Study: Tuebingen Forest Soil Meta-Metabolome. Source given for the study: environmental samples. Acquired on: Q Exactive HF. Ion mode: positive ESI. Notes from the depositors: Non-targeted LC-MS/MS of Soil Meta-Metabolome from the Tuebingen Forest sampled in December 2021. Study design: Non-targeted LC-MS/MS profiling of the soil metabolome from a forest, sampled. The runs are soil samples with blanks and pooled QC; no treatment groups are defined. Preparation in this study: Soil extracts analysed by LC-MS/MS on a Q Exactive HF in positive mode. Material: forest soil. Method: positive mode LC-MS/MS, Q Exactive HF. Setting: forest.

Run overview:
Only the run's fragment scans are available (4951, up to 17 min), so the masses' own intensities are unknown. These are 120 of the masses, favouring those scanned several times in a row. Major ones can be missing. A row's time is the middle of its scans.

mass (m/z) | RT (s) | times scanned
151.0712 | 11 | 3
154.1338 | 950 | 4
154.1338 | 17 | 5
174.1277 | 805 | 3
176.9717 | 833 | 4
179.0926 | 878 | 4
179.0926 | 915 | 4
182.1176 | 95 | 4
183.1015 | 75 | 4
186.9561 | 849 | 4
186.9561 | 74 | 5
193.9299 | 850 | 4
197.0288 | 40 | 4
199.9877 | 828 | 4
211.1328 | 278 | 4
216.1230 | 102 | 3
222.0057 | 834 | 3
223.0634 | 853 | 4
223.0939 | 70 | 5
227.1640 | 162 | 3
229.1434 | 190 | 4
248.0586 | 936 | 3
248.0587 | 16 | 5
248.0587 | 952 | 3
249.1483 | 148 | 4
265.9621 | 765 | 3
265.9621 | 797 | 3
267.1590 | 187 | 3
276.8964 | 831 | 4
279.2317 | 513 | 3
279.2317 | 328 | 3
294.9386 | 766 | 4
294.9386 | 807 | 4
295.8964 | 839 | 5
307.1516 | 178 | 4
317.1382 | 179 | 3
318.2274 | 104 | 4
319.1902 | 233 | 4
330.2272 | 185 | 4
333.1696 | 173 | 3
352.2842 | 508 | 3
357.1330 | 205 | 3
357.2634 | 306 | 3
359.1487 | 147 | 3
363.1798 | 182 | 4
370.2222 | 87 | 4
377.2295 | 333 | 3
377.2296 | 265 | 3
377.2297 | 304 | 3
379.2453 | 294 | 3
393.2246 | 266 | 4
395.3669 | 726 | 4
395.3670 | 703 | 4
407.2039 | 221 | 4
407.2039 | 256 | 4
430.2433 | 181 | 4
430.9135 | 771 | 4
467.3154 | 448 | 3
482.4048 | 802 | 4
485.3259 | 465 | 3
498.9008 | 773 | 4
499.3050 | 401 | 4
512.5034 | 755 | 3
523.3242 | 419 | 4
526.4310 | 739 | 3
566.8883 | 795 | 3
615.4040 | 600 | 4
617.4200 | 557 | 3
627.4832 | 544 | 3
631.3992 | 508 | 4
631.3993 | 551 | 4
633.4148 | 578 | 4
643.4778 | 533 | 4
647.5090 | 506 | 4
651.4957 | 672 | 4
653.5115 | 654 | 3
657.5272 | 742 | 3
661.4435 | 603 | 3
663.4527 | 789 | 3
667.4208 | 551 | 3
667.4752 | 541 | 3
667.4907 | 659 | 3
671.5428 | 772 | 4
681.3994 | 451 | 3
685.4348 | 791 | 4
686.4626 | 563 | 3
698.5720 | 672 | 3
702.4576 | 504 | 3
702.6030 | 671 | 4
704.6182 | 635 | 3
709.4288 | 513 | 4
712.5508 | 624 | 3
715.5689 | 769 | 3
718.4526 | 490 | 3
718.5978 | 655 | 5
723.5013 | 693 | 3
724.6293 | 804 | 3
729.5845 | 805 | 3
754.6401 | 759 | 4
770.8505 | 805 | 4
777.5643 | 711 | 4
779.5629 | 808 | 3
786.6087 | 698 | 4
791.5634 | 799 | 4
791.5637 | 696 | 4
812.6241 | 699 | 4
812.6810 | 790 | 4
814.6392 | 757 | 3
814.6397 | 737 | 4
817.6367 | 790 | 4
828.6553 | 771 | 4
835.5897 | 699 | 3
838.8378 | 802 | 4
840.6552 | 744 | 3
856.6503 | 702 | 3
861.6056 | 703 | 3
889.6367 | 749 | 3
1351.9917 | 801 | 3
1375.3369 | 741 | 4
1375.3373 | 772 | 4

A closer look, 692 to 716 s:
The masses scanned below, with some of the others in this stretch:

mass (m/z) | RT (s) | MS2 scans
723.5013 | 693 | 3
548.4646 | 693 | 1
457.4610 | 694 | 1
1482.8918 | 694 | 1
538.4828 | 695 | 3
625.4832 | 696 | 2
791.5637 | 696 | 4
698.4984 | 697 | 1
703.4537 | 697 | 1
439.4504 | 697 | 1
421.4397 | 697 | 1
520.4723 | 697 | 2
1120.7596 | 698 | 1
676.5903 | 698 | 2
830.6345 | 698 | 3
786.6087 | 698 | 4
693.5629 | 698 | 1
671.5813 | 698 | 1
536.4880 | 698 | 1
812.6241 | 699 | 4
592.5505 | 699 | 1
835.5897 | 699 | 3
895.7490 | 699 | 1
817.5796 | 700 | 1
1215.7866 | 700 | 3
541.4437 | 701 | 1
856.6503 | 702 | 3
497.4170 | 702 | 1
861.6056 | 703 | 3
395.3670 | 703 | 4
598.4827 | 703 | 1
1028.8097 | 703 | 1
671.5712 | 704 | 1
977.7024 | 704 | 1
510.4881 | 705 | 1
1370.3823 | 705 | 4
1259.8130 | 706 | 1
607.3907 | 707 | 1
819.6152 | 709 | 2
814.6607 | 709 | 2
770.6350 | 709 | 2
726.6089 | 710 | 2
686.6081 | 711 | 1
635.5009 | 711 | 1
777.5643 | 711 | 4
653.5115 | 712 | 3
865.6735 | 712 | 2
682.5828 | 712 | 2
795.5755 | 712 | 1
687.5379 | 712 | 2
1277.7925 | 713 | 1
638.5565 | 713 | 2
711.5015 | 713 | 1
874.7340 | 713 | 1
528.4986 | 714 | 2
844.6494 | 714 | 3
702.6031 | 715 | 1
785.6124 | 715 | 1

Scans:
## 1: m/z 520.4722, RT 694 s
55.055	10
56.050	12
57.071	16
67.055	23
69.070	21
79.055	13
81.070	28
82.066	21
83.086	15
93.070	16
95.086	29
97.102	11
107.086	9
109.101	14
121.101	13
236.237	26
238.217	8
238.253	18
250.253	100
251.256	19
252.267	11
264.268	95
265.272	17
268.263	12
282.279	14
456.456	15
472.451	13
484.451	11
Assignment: Fragments are those of a ceramide. Mass fits Cer 33:3;O2, C33H61NO3, as [M+H]+.
Annotated peaks: 55.055 C4H7+; 56.050 C3H6N+; 57.071 C4H9+; 67.055 C5H7+; 69.070 C5H9+; 79.055 C6H7+; 81.070 C6H9+; 82.066 C5H8N+; 83.086 C6H11+; 93.070 C7H9+; 95.086 C7H11+; 97.102 C7H13+; 107.086 C8H11+; 109.101 C8H13+; 236.237 C16H30N+; 238.217 C15H28NO+; 238.253 C16H32N+; 250.253 C17H32N+; 264.268 C18H34N+; 268.263 C17H34NO+; 282.279 C18H36NO+; 456.456 C32H58N+ (loss of CH2O2 + H2O); 472.451 C32H58NO+ (loss of CH4O2); 484.451 C33H58NO+ (loss of 2 H2O)

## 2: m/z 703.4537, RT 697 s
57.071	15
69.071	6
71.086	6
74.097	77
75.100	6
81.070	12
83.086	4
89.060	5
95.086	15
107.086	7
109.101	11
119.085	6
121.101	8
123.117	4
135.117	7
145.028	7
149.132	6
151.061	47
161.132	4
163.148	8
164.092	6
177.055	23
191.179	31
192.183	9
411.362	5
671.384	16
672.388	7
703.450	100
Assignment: Small ions: 164.092 C6H14NO4+, 163.148 C12H19+, 161.132 C12H17+, 151.061 C6H7N4O+, 149.132 C11H17+, 119.085 C9H11+, 109.101 C8H13+, 107.086 C8H11+, 95.086 C7H11+, 89.060 C4H9O2+, 83.086 C6H11+, 81.070 C6H9+, 74.097 C4H12N+, 71.086 C5H11+.

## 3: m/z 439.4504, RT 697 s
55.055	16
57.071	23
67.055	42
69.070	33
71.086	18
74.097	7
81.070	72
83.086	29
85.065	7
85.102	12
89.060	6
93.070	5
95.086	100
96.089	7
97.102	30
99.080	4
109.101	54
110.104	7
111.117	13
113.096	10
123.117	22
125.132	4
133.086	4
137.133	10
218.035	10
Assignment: Likely formula C29H58O2 ([M+H]+, ion C29H59O2+). Estimated probability 0.78.
Annotated peaks: 55.055 C4H7+; 57.071 C4H9+; 67.055 C5H7+; 69.070 C5H9+; 71.086 C5H11+; 81.070 C6H9+; 83.086 C6H11+; 85.065 C5H9O+; 85.102 C6H13+; 93.070 C7H9+; 95.086 C7H11+; 97.102 C7H13+; 99.080 C6H11O+; 109.101 C8H13+; 111.117 C8H15+; 113.096 C7H13O+; 125.132 C9H17+; 137.133 C10H17+

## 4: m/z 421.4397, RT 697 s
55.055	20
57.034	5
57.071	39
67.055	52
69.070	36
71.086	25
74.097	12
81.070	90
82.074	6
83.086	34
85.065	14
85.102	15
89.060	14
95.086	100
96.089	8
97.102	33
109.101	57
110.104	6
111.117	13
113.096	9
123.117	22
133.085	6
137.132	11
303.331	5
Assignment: Elutes with scan 3, and together they fit one molecule, C29H58O2, as [M+H]+ there and [M+H-H2O]+ here. So this ion is probably C29H57O+.
Annotated peaks: 55.055 C4H7+; 57.034 C3H5O+; 57.071 C4H9+; 67.055 C5H7+; 69.070 C5H9+; 71.086 C5H11+; 81.070 C6H9+; 83.086 C6H11+; 85.065 C5H9O+; 85.102 C6H13+; 95.086 C7H11+; 97.102 C7H13+; 109.101 C8H13+; 111.117 C8H15+; 113.096 C7H13O+; 137.132 C10H17+

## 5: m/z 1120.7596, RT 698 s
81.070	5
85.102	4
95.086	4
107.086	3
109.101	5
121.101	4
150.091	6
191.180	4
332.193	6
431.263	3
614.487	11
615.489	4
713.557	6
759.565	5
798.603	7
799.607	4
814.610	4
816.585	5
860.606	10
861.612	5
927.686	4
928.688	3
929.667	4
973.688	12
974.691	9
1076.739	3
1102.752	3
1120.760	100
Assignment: Losses from the precursor: H2O to 1102.752. Small ions: 150.091 C9H12NO+, 109.101 C8H13+, 107.086 C8H11+, 95.086 C7H11+, 85.102 C6H13+, 81.070 C6H9+.

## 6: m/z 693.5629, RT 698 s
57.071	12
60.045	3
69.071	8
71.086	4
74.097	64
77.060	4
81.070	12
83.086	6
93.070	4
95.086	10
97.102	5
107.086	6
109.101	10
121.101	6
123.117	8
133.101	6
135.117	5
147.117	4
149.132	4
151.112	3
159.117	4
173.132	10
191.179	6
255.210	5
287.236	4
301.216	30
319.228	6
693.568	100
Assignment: Small ions: 151.112 C10H15O+, 149.132 C11H17+, 109.101 C8H13+, 107.086 C8H11+, 97.102 C7H13+, 95.086 C7H11+, 93.070 C7H9+, 83.086 C6H11+, 81.070 C6H9+.

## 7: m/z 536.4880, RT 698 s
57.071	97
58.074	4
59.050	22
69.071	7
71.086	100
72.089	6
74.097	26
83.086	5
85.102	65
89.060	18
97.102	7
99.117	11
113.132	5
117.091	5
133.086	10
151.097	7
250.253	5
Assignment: The ion is C30H66NO6+. Estimated probability 0.93.
Annotated peaks: 57.071 C4H9+; 59.050 C3H7O+; 69.071 C5H9+; 71.086 C5H11+; 83.086 C6H11+; 85.102 C6H13+; 97.102 C7H13+; 99.117 C7H15+; 113.132 C8H17+; 117.091 C6H13O2+; 151.097 C6H15O4+; 250.253 C17H32N+

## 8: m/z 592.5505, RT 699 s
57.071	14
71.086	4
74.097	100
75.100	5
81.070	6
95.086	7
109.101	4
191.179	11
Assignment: Small ions: 95.086 C7H11+, 81.070 C6H9+, 74.097 C4H12N+.

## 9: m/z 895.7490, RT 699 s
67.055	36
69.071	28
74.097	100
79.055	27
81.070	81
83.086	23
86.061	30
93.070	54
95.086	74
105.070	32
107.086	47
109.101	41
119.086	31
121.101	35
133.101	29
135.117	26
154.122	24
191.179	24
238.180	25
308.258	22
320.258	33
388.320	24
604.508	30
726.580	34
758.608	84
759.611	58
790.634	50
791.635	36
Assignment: Small ions: 119.086 C9H11+, 109.101 C8H13+, 107.086 C8H11+, 105.070 C8H9+, 95.086 C7H11+, 93.070 C7H9+, 86.061 C4H8NO+, 83.086 C6H11+, 81.070 C6H9+, 74.097 C4H12N+.

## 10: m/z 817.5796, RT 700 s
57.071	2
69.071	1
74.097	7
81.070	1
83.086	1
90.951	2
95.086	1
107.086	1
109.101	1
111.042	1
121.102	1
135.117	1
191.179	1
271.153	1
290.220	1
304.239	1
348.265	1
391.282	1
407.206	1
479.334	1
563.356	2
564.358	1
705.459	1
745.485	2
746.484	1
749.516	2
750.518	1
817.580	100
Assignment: Small ions: 109.101 C8H13+, 107.086 C8H11+, 95.086 C7H11+, 83.086 C6H11+, 81.070 C6H9+.

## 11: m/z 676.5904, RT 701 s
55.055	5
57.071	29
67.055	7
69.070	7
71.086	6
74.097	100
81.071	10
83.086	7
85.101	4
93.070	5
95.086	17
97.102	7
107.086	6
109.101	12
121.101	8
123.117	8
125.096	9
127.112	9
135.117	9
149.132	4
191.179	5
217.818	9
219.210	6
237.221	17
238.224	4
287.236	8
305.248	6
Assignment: Small ions: 127.112 C8H15O+, 125.096 C8H13O+, 109.101 C8H13+, 107.086 C8H11+, 95.086 C7H11+, 83.086 C6H11+, 67.055 C5H7+.

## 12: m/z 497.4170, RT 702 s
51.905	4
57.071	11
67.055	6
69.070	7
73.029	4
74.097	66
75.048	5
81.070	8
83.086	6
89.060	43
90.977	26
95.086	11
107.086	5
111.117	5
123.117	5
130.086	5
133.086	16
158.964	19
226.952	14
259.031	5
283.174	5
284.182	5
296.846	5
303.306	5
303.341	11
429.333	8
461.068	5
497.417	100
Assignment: Small ions: 111.117 C8H15+, 107.086 C8H11+, 95.086 C7H11+, 89.060 C4H9O2+, 83.086 C6H11+, 81.070 C6H9+, 74.097 C4H12N+, 73.029 C3H5O2+, 69.070 C5H9+, 67.055 C5H7+. Possible markers: 89.060 (polyethylene glycol unit).

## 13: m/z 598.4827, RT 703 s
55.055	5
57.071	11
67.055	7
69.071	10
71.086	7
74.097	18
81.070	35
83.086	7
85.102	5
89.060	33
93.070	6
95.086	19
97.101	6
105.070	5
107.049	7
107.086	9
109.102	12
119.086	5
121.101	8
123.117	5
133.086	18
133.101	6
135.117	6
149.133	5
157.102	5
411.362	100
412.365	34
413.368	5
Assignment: Best ion formula, uncertain: C38H64NO4+. Estimated probability 0.61.
Annotated peaks: 55.055 C4H7+; 57.071 C4H9+; 67.055 C5H7+; 69.071 C5H9+; 71.086 C5H11+; 74.097 C4H12N+; 81.070 C6H9+; 83.086 C6H11+; 85.102 C6H13+; 93.070 C7H9+; 95.086 C7H11+; 97.101 C7H13+; 105.070 C8H9+; 107.049 C7H7O+; 107.086 C8H11+; 109.102 C8H13+; 119.086 C9H11+; 149.133 C11H17+; 411.362 C29H47O+ (loss of C9H17NO3)

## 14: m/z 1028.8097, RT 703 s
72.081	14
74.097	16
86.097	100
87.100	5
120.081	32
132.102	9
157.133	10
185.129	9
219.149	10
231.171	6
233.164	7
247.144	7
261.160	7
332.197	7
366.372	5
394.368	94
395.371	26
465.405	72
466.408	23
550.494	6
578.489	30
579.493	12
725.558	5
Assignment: Small ions: 157.133 C8H17N2O+, 132.102 C6H14NO2+, 120.081 C8H10N+, 86.097 C5H12N+. Possible markers: 120.081 (phenylalanine immonium), 86.097 (leucine or isoleucine immonium).

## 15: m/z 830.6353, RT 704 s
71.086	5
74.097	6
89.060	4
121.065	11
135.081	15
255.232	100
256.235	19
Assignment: Small ions: 135.081 C9H11O+, 121.065 C8H9O+.

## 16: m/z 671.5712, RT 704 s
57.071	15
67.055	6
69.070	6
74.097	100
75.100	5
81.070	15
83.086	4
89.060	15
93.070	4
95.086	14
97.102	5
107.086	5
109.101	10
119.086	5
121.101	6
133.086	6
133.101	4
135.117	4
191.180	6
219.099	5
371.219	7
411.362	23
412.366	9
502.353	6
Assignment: Ranked ion formulas (unconfirmed): C42H75N2O4+ 0.70. If C42H75N2O4+: assigned product ions: 411.362 C29H47O+, 191.180 C14H23+, 119.086 C9H11+, 109.101 C8H13+, 107.086 C8H11+, 97.102 C7H13+, 95.086 C7H11+, 93.070 C7H9+, 83.086 C6H11+, 81.070 C6H9+, 74.097 C4H12N+, 69.070 C5H9+, 67.055 C5H7+, 57.071 C4H9+.

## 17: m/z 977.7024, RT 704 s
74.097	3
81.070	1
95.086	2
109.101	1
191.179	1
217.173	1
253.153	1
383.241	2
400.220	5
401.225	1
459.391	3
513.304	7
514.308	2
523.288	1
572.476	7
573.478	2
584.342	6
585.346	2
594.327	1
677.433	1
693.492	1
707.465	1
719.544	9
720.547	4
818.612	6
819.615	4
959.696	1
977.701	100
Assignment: Small ions: 109.101 C8H13+, 95.086 C7H11+, 81.070 C6H9+.

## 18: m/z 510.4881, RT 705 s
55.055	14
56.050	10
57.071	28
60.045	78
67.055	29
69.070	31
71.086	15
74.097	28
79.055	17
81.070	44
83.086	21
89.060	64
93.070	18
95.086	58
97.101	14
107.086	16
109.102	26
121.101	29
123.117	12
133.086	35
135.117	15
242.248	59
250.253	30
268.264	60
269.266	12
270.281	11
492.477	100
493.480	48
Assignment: The ion is C32H64NO3+. Estimated probability 1.00. Likely class: Sphingolipids.
Annotated peaks: 55.055 C4H7+; 56.050 C3H6N+; 57.071 C4H9+; 60.045 C2H6NO+; 67.055 C5H7+; 69.070 C5H9+; 71.086 C5H11+; 74.097 C4H12N+; 79.055 C6H7+; 81.070 C6H9+; 83.086 C6H11+; 93.070 C7H9+; 95.086 C7H11+; 97.101 C7H13+; 107.086 C8H11+; 109.102 C8H13+; 242.248 C15H32NO+; 250.253 C17H32N+; 268.264 C17H34NO+; 492.477 C32H62NO2+ (loss of H2O)

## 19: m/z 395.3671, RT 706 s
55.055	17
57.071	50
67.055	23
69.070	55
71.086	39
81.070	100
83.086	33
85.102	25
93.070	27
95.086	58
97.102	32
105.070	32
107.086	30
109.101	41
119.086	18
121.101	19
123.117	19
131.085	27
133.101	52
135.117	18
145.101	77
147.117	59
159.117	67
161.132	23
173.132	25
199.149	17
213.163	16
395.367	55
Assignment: Likely formula C29H50O2 ([M+H-2H2O]+, ion C29H47+). Estimated probability 0.86. Likely class: Steroids and steroid derivatives.
Annotated peaks: 55.055 C4H7+; 57.071 C4H9+; 67.055 C5H7+; 69.070 C5H9+; 71.086 C5H11+; 81.070 C6H9+; 83.086 C6H11+; 85.102 C6H13+; 93.070 C7H9+; 95.086 C7H11+; 97.102 C7H13+; 105.070 C8H9+; 107.086 C8H11+; 109.101 C8H13+; 119.086 C9H11+; 161.132 C12H17+; 199.149 C15H19+ (loss of C14H28); 213.163 C16H21+ (loss of C13H26); 395.367 C29H47+ precursor

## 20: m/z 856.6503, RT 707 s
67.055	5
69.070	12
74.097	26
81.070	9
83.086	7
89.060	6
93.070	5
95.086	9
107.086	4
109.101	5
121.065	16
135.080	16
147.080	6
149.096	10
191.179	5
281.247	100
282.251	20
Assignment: Small ions: 135.080 C9H11O+, 121.065 C8H9O+, 109.101 C8H13+, 95.086 C7H11+, 89.060 C4H9O2+, 83.086 C6H11+, 81.070 C6H9+, 74.097 C4H12N+.

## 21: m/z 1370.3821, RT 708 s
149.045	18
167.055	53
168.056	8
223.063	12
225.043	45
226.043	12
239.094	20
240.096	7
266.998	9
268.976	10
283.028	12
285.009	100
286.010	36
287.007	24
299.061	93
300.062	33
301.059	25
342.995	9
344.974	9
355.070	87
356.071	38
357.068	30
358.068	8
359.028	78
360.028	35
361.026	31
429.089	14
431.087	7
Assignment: Reads as siloxane background ion. Estimated probability 0.95.

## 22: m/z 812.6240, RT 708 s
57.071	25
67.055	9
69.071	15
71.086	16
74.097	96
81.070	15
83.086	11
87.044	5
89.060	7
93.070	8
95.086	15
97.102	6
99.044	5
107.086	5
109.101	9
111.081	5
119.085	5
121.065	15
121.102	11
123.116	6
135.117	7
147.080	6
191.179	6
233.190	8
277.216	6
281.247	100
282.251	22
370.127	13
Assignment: Small ions: 147.080 C10H11O+, 121.065 C8H9O+, 119.085 C9H11+, 109.101 C8H13+, 107.086 C8H11+, 97.102 C7H13+, 95.086 C7H11+, 93.070 C7H9+, 83.086 C6H11+.

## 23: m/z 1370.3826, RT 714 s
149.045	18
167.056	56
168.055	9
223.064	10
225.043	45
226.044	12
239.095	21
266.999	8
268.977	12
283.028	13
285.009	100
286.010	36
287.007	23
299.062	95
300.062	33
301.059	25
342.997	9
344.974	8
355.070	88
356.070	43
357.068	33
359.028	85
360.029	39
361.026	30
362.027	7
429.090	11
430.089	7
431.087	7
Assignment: Reads as siloxane background ion. Estimated probability 0.95.

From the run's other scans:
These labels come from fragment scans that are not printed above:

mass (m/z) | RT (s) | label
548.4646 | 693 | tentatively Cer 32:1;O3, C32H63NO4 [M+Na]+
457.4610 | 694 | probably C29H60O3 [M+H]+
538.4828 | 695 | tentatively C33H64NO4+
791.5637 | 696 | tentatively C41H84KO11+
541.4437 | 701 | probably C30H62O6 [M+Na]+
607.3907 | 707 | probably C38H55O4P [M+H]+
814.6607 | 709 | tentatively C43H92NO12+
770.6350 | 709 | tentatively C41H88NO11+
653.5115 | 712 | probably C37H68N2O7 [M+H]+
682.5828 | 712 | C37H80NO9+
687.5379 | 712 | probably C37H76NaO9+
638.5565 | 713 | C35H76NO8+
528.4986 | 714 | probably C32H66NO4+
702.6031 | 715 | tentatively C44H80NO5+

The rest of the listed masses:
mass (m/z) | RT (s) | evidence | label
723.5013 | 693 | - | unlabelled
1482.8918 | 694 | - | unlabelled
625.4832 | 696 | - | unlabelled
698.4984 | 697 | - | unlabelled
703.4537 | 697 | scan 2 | unlabelled
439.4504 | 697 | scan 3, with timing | probably [M+H-H2O]+ of the molecule that gives 457.4610 (C29H60O3)
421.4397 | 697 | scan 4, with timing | probably [M+H-2H2O]+ of the molecule that gives 457.4610 (C29H60O3)
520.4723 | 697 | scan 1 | Cer 33:3;O2, C33H61NO3 [M+H]+
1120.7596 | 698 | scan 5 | unlabelled
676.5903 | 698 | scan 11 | unlabelled
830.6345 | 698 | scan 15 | unlabelled
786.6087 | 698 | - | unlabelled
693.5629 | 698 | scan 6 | unlabelled
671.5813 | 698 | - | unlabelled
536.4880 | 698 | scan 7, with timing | probably [M+NH4]+ of the molecule that gives 541.4437 (C30H62O6)
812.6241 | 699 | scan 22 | unlabelled
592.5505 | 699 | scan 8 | unlabelled
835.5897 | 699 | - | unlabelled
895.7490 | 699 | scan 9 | unlabelled
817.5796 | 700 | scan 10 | unlabelled
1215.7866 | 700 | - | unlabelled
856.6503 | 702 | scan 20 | unlabelled
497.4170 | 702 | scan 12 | unlabelled
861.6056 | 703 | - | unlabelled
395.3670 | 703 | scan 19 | probably C29H50O2 [M+H-2H2O]+
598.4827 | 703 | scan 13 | tentatively C38H64NO4+
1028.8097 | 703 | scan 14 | unlabelled
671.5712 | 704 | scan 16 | unlabelled
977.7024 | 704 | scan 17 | unlabelled
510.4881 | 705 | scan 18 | C32H64NO3+
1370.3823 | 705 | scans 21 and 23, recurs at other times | probably a siloxane background ion (perhaps background, or a peak's tail)
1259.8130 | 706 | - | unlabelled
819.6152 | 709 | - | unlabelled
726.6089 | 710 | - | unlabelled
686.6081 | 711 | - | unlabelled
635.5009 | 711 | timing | probably [M+H-H2O]+ of the molecule that gives 653.5115 (C37H68N2O7)
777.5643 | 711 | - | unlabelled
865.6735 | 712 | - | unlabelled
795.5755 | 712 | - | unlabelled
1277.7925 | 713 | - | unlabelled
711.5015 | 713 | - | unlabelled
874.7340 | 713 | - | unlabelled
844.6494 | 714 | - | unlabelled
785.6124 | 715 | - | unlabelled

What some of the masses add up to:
- At 694 s, 3 masses probably come from one molecule, C29H60O3: 457.4610 [M+H]+, 439.4504 [M+H-H2O]+ and 421.4397 [M+H-2H2O]+.
- At 701 s, 2 masses probably come from one molecule, C30H62O6: 541.4437 [M+Na]+ and 536.4880 [M+NH4]+.
- At 712 s, 2 masses probably come from one molecule, C37H68N2O7: 653.5115 [M+H]+ and 635.5009 [M+H-H2O]+.